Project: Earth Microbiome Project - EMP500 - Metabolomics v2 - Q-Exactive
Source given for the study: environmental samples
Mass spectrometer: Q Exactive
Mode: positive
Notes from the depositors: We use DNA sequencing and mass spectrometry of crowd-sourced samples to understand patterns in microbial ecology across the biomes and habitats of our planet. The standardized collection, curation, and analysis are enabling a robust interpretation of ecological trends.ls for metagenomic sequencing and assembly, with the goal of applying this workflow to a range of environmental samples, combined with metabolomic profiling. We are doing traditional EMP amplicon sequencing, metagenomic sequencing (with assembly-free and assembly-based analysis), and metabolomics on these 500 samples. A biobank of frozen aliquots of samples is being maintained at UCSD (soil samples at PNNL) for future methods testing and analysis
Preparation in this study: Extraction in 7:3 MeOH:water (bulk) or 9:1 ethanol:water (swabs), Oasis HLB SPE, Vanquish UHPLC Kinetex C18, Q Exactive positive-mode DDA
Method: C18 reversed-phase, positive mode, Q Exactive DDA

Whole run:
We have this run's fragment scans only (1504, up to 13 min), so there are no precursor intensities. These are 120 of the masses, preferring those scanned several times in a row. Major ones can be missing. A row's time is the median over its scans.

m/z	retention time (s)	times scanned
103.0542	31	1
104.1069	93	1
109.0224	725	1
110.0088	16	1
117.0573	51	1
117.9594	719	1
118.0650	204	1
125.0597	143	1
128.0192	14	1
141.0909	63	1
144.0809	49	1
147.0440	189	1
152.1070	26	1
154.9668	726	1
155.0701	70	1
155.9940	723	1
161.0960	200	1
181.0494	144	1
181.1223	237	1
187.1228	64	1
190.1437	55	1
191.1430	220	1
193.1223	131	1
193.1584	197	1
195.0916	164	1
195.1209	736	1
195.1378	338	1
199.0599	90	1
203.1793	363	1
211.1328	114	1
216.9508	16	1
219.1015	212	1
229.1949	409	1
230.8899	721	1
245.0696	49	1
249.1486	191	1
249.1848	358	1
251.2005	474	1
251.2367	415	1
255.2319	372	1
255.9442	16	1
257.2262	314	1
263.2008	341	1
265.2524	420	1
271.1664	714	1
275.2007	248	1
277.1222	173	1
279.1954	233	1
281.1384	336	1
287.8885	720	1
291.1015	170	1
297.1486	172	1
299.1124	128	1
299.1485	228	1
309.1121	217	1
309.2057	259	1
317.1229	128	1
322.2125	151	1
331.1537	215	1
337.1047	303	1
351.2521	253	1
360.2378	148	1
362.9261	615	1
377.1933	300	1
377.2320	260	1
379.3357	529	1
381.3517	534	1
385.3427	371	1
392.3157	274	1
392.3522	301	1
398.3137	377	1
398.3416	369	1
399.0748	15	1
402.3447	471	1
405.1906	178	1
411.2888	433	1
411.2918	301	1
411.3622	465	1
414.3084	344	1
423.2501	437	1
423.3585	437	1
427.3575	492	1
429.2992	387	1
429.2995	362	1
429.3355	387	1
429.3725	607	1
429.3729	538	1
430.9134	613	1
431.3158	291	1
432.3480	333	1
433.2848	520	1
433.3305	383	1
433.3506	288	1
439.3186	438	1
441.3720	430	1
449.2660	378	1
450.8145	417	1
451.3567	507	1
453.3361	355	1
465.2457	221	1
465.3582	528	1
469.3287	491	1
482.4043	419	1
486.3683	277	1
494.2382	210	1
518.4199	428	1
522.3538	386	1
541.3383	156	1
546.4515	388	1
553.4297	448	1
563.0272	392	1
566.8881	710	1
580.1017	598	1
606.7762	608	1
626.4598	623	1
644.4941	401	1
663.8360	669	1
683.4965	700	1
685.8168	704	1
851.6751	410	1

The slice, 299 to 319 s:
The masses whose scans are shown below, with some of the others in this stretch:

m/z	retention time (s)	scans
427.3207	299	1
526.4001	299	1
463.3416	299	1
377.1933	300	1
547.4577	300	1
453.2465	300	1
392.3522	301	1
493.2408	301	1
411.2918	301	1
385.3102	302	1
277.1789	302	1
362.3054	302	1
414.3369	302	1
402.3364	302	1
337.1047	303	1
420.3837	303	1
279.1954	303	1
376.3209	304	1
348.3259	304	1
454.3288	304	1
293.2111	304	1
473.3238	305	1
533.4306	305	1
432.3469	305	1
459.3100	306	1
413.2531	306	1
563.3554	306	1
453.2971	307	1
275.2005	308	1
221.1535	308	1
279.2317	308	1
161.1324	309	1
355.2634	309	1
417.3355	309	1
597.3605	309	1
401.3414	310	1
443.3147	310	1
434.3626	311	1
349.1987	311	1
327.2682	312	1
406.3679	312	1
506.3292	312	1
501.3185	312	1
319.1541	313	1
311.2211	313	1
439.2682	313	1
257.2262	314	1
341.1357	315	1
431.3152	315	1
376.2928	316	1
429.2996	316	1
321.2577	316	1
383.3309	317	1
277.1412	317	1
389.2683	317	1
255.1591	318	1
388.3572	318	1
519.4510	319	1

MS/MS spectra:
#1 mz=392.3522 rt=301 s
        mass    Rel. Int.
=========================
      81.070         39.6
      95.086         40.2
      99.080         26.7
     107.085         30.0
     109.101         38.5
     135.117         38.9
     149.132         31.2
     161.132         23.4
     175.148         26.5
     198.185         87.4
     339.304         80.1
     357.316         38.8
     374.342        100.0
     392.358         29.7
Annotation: The ion is C25H46NO2+.
Fragment ions:
  374.342 C25H44NO+ loss of H2O
  357.316 C25H41O+ loss of H2O + NH3
  339.304 C25H39+ loss of 2 H2O + NH3
  198.185 C12H24NO+
  175.148 C13H19+
  161.132 C12H17+
  149.132 C11H17+
  135.117 C10H15+
  109.101 C8H13+
  107.085 C8H11+
  99.080 C6H11O+
  95.086 C7H11+
  81.070 C6H9+

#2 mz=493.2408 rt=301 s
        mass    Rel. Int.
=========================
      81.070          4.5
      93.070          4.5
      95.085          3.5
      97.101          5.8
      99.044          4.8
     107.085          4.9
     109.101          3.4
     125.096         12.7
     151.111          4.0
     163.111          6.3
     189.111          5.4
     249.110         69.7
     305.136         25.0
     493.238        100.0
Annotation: C24H38NaO9+; most likely C24H38O9 as [M+Na]+. No structure assigned.
Fragment ions:
  493.238 precursor
  305.136 C15H22NaO5+
  249.110 C12H18NaO4+
  189.111 C9H17O4+
  163.111 C11H15O+
  151.111 C10H15O+
  125.096 C8H13O+
  109.101 C8H13+
  107.085 C8H11+
  99.044 C5H7O2+
  97.101 C7H13+
  95.085 C7H11+
  93.070 C7H9+
  81.070 C6H9+

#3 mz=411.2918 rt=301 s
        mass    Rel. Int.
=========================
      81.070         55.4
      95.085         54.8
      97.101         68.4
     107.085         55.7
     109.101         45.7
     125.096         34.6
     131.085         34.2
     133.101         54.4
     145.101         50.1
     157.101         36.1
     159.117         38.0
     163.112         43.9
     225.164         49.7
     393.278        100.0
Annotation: Low-mass fragments fit 163.112 C11H15O+, 159.117 C12H15+, 157.101 C12H13+, 145.101 C11H13+, 131.085 C10H11+, 125.096 C8H13O+, 109.101 C8H13+, 107.085 C8H11+, 97.101 C7H13+, 95.085 C7H11+, 81.070 C6H9+. Formula: undetermined. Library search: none.

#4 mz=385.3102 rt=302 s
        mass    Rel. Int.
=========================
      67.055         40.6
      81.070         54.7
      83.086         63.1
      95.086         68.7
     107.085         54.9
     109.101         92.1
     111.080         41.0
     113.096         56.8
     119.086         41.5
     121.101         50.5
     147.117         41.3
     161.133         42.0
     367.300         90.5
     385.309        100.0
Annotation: The ion is C26H41O2+.
Fragment ions:
  385.309 precursor
  367.300 C26H39O+ loss of H2O
  161.133 C12H17+
  147.117 C11H15+
  119.086 C9H11+
  113.096 C7H13O+
  111.080 C7H11O+
  109.101 C8H13+
  107.085 C8H11+
  95.086 C7H11+
  83.086 C6H11+
  81.070 C6H9+
  67.055 C5H7+

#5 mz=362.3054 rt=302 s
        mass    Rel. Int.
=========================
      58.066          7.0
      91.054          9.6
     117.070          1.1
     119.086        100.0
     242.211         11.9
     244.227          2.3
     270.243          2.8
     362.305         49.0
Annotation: The ion is C23H40NO2+.
Fragment ions:
  362.305 precursor
  242.211 C14H28NO2+
  119.086 C9H11+
  91.054 C7H7+
  58.066 C3H8N+

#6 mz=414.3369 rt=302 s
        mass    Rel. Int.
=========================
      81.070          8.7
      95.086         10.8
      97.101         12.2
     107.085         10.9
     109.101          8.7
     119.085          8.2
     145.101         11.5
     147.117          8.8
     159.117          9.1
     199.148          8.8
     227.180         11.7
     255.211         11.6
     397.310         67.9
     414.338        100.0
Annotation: The ion is C27H44NO2+. Class: Steroids and steroid derivatives.
Fragment ions:
  414.338 precursor
  397.310 C27H41O2+ loss of NH3
  255.211 C19H27+
  227.180 C17H23+
  199.148 C15H19+
  159.117 C12H15+
  147.117 C11H15+
  145.101 C11H13+
  119.085 C9H11+
  109.101 C8H13+
  107.085 C8H11+
  97.101 C7H13+
  95.086 C7H11+
  81.070 C6H9+

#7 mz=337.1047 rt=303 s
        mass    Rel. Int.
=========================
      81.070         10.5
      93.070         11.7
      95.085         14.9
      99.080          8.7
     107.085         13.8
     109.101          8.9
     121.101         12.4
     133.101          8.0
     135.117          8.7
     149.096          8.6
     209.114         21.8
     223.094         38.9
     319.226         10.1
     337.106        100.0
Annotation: C18H18NaO5+; most likely C18H18O5 as [M+Na]+. No structure assigned. A better scan would help confirm this.
Fragment ions:
  337.106 precursor
  149.096 C10H13O+
  135.117 C10H15+
  109.101 C8H13+
  107.085 C8H11+
  99.080 C6H11O+
  95.085 C7H11+
  93.070 C7H9+
  81.070 C6H9+

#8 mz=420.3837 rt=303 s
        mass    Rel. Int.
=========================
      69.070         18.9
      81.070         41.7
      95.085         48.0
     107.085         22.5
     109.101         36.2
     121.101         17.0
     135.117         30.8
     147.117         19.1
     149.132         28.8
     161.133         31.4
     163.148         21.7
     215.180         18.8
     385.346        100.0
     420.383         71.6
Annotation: The ion is C27H50NO2+. Class: Steroids and steroid derivatives.
Fragment ions:
  420.383 precursor
  385.346 C27H45O+ loss of H2O + NH3
  215.180 C16H23+
  163.148 C12H19+
  161.133 C12H17+
  149.132 C11H17+
  147.117 C11H15+
  135.117 C10H15+
  109.101 C8H13+
  107.085 C8H11+
  95.085 C7H11+
  81.070 C6H9+
  69.070 C5H9+

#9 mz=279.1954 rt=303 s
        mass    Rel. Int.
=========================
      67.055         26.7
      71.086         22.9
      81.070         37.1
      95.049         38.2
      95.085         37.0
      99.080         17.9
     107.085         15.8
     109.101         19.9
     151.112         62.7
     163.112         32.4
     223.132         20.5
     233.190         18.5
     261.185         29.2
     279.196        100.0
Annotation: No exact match. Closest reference: FA 18:3;O2 ([M+H-H2O]+ 293.2111), shifted by -14.0157 (-CH2). (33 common, 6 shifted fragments) That gives C17H27O3+. The link is tentative.
Fragment ions:
  279.196 precursor
  261.185 C17H25O2+ loss of H2O
  223.132 C13H19O3+ loss of C4H8
  163.112 C11H15O+
  151.112 C10H15O+
  109.101 C8H13+
  107.085 C8H11+
  99.080 C6H11O+
  95.085 C7H11+
  95.049 C6H7O+
  81.070 C6H9+
  71.086 C5H11+
  67.055 C5H7+

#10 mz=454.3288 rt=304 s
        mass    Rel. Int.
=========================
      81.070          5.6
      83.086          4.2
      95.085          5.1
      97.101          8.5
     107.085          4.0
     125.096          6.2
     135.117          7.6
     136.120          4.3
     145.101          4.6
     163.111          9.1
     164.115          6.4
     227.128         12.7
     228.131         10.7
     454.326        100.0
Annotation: Low-mass fragments fit 163.111 C11H15O+, 145.101 C11H13+, 135.117 C10H15+, 125.096 C8H13O+, 107.085 C8H11+, 97.101 C7H13+, 95.085 C7H11+, 83.086 C6H11+, 81.070 C6H9+. Formula: undetermined. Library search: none.

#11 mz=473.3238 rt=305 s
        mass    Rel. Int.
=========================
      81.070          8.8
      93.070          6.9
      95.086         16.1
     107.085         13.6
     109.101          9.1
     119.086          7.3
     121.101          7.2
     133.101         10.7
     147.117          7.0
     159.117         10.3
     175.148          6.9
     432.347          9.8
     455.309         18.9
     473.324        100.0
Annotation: C27H46NaO5+; most likely C27H46O5 as [M+Na]+. No structure assigned. Class: Steroids and steroid derivatives. This ion alone may not settle the call.
Fragment ions:
  473.324 precursor
  175.148 C13H19+
  159.117 C12H15+
  147.117 C11H15+
  119.086 C9H11+
  109.101 C8H13+
  107.085 C8H11+
  95.086 C7H11+
  93.070 C7H9+
  81.070 C6H9+

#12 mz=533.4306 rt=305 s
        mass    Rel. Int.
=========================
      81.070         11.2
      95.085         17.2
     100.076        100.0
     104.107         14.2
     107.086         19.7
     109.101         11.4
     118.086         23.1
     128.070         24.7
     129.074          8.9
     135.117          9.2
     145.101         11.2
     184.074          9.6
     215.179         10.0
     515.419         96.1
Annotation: Best ion formula, uncertain: C32H57N2O4+.
Fragment ions:
  515.419 C32H55N2O3+ loss of H2O
  215.179 C16H23+
  145.101 C11H13+
  135.117 C10H15+
  128.070 C6H10NO2+
  118.086 C5H12NO2+
  109.101 C8H13+
  107.086 C8H11+
  104.107 C5H14NO+
  100.076 C5H10NO+
  95.085 C7H11+
  81.070 C6H9+

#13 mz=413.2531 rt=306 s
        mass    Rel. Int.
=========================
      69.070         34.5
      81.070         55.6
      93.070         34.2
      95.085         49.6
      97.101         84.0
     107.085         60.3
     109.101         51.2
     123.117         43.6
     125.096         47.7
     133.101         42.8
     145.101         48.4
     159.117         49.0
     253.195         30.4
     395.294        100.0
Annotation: Best ion formula, uncertain: C22H37O7+. This ion alone may not settle the call.
Fragment ions:
  253.195 C19H25+
  159.117 C12H15+
  145.101 C11H13+
  125.096 C8H13O+
  123.117 C9H15+
  109.101 C8H13+
  107.085 C8H11+
  97.101 C7H13+
  95.085 C7H11+
  93.070 C7H9+
  81.070 C6H9+
  69.070 C5H9+

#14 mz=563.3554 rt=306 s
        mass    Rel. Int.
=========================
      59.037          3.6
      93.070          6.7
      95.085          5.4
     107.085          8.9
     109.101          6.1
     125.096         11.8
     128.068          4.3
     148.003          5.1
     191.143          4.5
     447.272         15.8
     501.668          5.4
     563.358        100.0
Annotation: Best ion formula, uncertain: C30H52NaO8+.
Fragment ions:
  563.358 precursor
  447.272 C24H40NaO6+
  191.143 C13H19O+
  125.096 C8H13O+
  109.101 C8H13+
  107.085 C8H11+
  95.085 C7H11+
  93.070 C7H9+

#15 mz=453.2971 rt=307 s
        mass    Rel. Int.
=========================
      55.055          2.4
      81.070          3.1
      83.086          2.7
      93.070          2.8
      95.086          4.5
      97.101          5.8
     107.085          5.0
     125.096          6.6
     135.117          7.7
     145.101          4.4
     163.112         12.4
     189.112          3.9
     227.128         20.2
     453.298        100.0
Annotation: Best ion formula, uncertain: C24H41N2O6+. This ion alone may not settle the call.
Fragment ions:
  453.298 precursor
  227.128 C12H19O4+
  189.112 C9H17O4+
  163.112 C11H15O+
  145.101 C11H13+
  135.117 C10H15+
  125.096 C8H13O+
  107.085 C8H11+
  97.101 C7H13+
  95.086 C7H11+
  93.070 C7H9+
  83.086 C6H11+
  81.070 C6H9+
  55.055 C4H7+

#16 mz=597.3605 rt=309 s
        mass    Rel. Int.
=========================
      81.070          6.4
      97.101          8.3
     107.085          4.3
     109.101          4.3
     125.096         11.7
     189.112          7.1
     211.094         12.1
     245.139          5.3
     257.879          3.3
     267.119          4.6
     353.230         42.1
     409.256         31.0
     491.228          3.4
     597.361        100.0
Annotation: C30H54NaO10+; most likely C30H54O10 as [M+Na]+. No structure assigned.
Fragment ions:
  597.361 precursor
  409.256 C21H38NaO6+
  353.230 C18H34NaO5+
  267.119 C12H20NaO5+
  245.139 C12H21O5+
  211.094 C9H16NaO4+
  189.112 C9H17O4+
  125.096 C8H13O+
  109.101 C8H13+
  107.085 C8H11+
  97.101 C7H13+
  81.070 C6H9+

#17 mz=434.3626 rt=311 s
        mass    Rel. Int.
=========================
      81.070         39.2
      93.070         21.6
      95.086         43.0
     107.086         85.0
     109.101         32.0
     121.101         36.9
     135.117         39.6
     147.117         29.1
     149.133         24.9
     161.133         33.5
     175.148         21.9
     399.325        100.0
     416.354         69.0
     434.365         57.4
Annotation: Neutral losses: H2O + NH3 to 399.325. Low-mass fragments fit 161.133 C12H17+, 149.133 C11H17+, 147.117 C11H15+, 135.117 C10H15+, 109.101 C8H13+, 107.086 C8H11+, 95.086 C7H11+, 93.070 C7H9+, 81.070 C6H9+. Formula: undetermined. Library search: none.

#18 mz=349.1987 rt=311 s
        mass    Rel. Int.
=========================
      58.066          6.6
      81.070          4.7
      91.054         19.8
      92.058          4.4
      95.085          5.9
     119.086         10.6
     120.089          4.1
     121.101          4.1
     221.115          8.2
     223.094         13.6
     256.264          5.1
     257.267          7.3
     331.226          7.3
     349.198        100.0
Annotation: Best ion formula, uncertain: C18H30NaO5+. A better scan would help confirm this.
Fragment ions:
  349.198 precursor
  223.094 C10H16NaO4+
  221.115 C11H18NaO3+
  119.086 C9H11+
  95.085 C7H11+
  91.054 C7H7+
  81.070 C6H9+

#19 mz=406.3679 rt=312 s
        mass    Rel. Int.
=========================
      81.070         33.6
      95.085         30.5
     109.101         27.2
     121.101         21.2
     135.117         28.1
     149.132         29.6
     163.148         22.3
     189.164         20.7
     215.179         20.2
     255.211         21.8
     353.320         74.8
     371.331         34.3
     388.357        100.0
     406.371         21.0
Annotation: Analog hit: rosiptor | C=C1CCC2C(CN)C(C3(C)CCC(O)CC3CO)CCC12C | [M+H]+ | delta +84.0939 | +C6H12. 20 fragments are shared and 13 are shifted. Ion C26H48NO2+, neutral C26H47NO2. The link is tentative.
Fragment ions:
  406.371 precursor
  388.357 C26H46NO+ loss of H2O
  371.331 C26H43O+ loss of H2O + NH3
  353.320 C26H41+ loss of 2 H2O + NH3
  215.179 C16H23+
  189.164 C14H21+
  163.148 C12H19+
  149.132 C11H17+
  135.117 C10H15+
  109.101 C8H13+
  95.085 C7H11+
  81.070 C6H9+

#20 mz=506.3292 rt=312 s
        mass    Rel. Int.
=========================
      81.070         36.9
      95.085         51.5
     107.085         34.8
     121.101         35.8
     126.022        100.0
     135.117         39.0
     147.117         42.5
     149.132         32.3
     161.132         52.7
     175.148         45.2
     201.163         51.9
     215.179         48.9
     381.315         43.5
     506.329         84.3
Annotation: [M+H-2H2O]+ of C29H51NO6S; a weak lead is 3alpha,7alpha-dihydroxy-5beta-cholestan-26-oyl taurine, CC(CCCC(C)C1CCC2C3C(O)CC4CC(O)CCC4(C)C3CCC12C)C(=O)NCCS(=O)(=O)O or something close to it. Class: Steroids and steroid derivatives.
Structure candidates for C29H51NO6S [M+H-2H2O]+, most likely first:
  3alpha,7alpha-dihydroxy-5beta-cholestan-26-oyl taurine, CC(CCCC(C)C1CCC2C3C(O)CC4CC(O)CCC4(C)C3CCC12C)C(=O)NCCS(=O)(=O)O, p=0.39
  not listed, p=0.61
Fragment ions:
  506.329 precursor
  381.315 C27H41O+
  215.179 C16H23+
  201.163 C15H21+
  175.148 C13H19+
  161.132 C12H17+
  149.132 C11H17+
  147.117 C11H15+
  135.117 C10H15+
  126.022 C2H8NO3S+
  107.085 C8H11+
  95.085 C7H11+
  81.070 C6H9+

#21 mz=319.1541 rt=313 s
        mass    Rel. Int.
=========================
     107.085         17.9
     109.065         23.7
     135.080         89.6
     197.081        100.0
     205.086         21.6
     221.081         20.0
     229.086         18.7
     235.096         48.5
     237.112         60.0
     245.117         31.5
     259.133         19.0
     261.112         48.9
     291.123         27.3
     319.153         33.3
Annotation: C18H23O5+; most likely C18H22O5 as [M+H]+. No structure assigned.
Fragment ions:
  319.153 precursor
  291.123 C16H19O5+ loss of C2H4
  261.112 C15H17O4+ loss of C3H6O
  259.133 C16H19O3+ loss of C2H4O2
  245.117 C15H17O3+ loss of C3H6O2
  237.112 C13H17O4+ loss of C5H6O
  235.096 C13H15O4+ loss of C5H8O
  229.086 C14H13O3+ loss of C4H10O2
  221.081 C12H13O4+ loss of C6H10O
  205.086 C12H13O3+
  197.081 C10H13O4+
  135.080 C9H11O+
  109.065 C7H9O+
  107.085 C8H11+

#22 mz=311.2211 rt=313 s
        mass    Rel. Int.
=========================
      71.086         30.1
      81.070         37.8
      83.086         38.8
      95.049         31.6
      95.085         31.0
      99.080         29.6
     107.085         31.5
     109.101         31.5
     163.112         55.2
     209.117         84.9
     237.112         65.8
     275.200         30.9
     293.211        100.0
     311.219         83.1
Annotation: Neutral losses: H2O to 293.211, 2 H2O to 275.200. Low-mass fragments fit 163.112 C11H15O+, 109.101 C8H13+, 107.085 C8H11+, 99.080 C6H11O+, 95.085 C7H11+, 95.049 C6H7O+, 83.086 C6H11+, 81.070 C6H9+, 71.086 C5H11+. Formula: undetermined. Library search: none.

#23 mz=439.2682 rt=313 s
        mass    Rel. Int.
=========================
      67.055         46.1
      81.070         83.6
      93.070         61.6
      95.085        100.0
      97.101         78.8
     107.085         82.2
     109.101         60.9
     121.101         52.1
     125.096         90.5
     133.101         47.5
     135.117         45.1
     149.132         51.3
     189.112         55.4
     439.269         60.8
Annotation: Best ion formula, uncertain: C24H39O7+. This ion alone may not settle the call.
Fragment ions:
  439.269 precursor
  189.112 C9H17O4+
  149.132 C11H17+
  135.117 C10H15+
  125.096 C8H13O+
  109.101 C8H13+
  107.085 C8H11+
  97.101 C7H13+
  95.085 C7H11+
  93.070 C7H9+
  81.070 C6H9+
  67.055 C5H7+

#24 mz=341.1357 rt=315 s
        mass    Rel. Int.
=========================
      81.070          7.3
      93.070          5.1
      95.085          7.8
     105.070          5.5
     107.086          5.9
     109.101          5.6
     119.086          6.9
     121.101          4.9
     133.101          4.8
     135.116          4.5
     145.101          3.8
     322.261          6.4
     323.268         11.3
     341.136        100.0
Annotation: Comes out with scan 21, and the two masses fit one molecule, C18H22O5, as [M+H]+ there and [M+Na]+ here. Without that clue: Best ion formula, uncertain: C16H17N6O3+. A better scan would help confirm this.
Structure candidates for C16H16N6O3 [M+H]+, most likely first:
  clathridimine, CN1C(=N)NC(=Nc2nc(Cc3ccc4c(c3)OCO4)cn2C)C1=O, p=0.16
  Cc1noc(CNc2ncc(Cc3ccc4c(c3)OCO4)c(N)n2)n1 (in silico), p=0.03
  not listed, p=0.81
Fragment ions:
  341.136 precursor
  145.101 C11H13+
  119.086 C9H11+
  109.101 C8H13+
  107.086 C8H11+
  105.070 C8H9+
  95.085 C7H11+
  93.070 C7H9+
  81.070 C6H9+

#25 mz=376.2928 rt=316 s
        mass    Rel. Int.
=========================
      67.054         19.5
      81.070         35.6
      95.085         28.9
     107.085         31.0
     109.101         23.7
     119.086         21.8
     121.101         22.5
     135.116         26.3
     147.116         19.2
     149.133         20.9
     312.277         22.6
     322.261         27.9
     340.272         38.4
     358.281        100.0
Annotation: Neutral losses: 2 H2O to 340.272, 3 H2O to 322.261, CH2O2 + H2O to 312.277. Low-mass fragments fit 149.133 C11H17+, 147.116 C11H15+, 135.116 C10H15+, 119.086 C9H11+, 109.101 C8H13+, 107.085 C8H11+, 95.085 C7H11+, 81.070 C6H9+, 67.054 C5H7+. Formula: undetermined. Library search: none.

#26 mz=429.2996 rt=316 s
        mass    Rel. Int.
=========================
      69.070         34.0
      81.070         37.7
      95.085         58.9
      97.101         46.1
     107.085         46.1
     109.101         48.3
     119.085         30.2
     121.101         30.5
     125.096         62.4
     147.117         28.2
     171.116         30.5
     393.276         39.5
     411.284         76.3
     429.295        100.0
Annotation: Low-mass fragments fit 171.116 C13H15+, 147.117 C11H15+, 125.096 C8H13O+, 119.085 C9H11+, 109.101 C8H13+, 107.085 C8H11+, 97.101 C7H13+, 95.085 C7H11+, 81.070 C6H9+, 69.070 C5H9+. Formula: undetermined. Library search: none.

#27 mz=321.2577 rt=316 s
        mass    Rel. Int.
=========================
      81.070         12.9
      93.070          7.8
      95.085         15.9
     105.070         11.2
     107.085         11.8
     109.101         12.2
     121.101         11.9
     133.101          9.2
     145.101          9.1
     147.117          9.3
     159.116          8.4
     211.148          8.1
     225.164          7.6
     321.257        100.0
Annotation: Best ion formula, uncertain: C24H33+.
Fragment ions:
  321.257 precursor
  225.164 C17H21+ loss of C7H12
  211.148 C16H19+
  159.116 C12H15+
  147.117 C11H15+
  145.101 C11H13+
  109.101 C8H13+
  107.085 C8H11+
  105.070 C8H9+
  95.085 C7H11+
  93.070 C7H9+
  81.070 C6H9+

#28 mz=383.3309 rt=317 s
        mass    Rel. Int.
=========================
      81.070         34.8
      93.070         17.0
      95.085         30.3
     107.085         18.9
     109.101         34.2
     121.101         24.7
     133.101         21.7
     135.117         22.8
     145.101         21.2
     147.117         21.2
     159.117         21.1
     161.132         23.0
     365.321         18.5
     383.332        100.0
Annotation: [M+H-H2O]+, C27H44O2, CC(C)C(=O)CCC(C)C1CCC2C3CC=C4CC(O)CCC4(C)C3CCC12C, 24-oxocholesterol (LMST01010133) [level 2]. Compound class: Lipids and lipid-like molecules / Steroids and steroid derivatives.
Fragment ions:
  383.332 precursor
  365.321 C27H41+ loss of H2O
  161.132 C12H17+
  159.117 C12H15+
  147.117 C11H15+
  145.101 C11H13+
  135.117 C10H15+
  109.101 C8H13+
  107.085 C8H11+
  95.085 C7H11+
  93.070 C7H9+
  81.070 C6H9+

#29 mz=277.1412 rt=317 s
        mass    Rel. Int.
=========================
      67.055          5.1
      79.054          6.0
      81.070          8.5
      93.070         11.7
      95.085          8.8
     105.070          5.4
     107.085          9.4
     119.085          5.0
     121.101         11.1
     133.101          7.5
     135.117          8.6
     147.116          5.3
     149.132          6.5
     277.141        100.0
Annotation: C14H22NaO4+; most likely C14H22O4 as [M+Na]+. No structure assigned.
Fragment ions:
  277.141 precursor
  149.132 C11H17+
  147.116 C11H15+
  135.117 C10H15+
  119.085 C9H11+
  107.085 C8H11+
  105.070 C8H9+
  95.085 C7H11+
  93.070 C7H9+
  81.070 C6H9+
  79.054 C6H7+
  67.055 C5H7+

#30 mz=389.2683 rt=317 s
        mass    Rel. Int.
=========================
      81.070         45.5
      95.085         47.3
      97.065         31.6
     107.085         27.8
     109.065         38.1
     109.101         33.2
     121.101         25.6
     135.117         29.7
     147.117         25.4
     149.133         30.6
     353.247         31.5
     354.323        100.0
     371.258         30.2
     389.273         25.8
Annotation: Best ion formula, uncertain: C24H37O4+.
Fragment ions:
  389.273 precursor
  371.258 C24H35O3+ loss of H2O
  353.247 C24H33O2+ loss of 2 H2O
  149.133 C11H17+
  147.117 C11H15+
  135.117 C10H15+
  109.101 C8H13+
  109.065 C7H9O+
  107.085 C8H11+
  97.065 C6H9O+
  95.085 C7H11+
  81.070 C6H9+

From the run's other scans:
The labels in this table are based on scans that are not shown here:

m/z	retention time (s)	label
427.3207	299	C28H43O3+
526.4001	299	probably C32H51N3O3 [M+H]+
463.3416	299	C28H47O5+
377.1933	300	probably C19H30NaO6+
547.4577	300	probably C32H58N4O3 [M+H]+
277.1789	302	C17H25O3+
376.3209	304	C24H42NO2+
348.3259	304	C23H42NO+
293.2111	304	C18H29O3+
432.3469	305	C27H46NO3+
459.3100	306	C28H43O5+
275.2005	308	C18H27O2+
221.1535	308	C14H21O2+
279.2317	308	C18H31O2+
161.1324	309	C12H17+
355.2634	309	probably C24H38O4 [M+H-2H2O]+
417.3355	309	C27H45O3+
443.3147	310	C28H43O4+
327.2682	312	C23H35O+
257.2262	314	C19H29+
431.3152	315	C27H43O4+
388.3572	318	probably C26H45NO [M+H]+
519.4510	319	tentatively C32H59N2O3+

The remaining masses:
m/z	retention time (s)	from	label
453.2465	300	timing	probably [M+H-H2O]+ of the molecule that gives 493.2408 (C24H38O9)
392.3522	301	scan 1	C25H46NO2+
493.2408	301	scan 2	probably C24H38O9 [M+Na]+
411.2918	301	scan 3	not assigned
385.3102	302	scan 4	C26H41O2+
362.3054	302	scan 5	C23H40NO2+
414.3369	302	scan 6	C27H44NO2+
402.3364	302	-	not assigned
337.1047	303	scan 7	probably C18H18O5 [M+Na]+
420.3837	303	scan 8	C27H50NO2+
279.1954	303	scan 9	C17H27O3+
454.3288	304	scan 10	not assigned
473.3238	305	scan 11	probably C27H46O5 [M+Na]+
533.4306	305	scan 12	tentatively C32H57N2O4+
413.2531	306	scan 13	tentatively C22H37O7+
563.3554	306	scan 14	tentatively C30H52NaO8+
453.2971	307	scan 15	tentatively C24H41N2O6+
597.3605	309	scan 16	probably C30H54O10 [M+Na]+
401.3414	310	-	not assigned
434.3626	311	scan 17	not assigned
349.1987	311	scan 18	tentatively C18H30NaO5+
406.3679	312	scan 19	probably C26H47NO2 [M+H]+
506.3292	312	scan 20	tentatively 3alpha,7alpha-dihydroxy-5beta-cholestan-26-oyl taurine or an isomer, C29H51NO6S [M+H-2H2O]+
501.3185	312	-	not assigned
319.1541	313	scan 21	probably C18H22O5 [M+H]+
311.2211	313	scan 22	not assigned
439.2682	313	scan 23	tentatively C24H39O7+
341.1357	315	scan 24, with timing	tentatively C16H17N6O3+, though it may just be [M+Na]+ of the molecule that gives 319.1541 (C18H22O5)
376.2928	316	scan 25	not assigned
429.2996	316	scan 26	not assigned
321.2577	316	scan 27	tentatively C24H33+
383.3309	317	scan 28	putatively 24-oxocholesterol (LMST01010133), C27H44O2 [M+H-H2O]+
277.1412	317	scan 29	probably C14H22O4 [M+Na]+
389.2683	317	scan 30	tentatively C24H37O4+
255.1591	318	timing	probably [M+H]+ of the molecule that gives 277.1412 (C14H22O4)

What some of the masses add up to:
- At 301 s, 2 masses probably come from one molecule, C24H38O9: 493.2408 [M+Na]+ and 453.2465 [M+H-H2O]+.
- At 317 s, 2 masses probably come from one molecule, C14H22O4: 277.1412 [M+Na]+ and 255.1591 [M+H]+.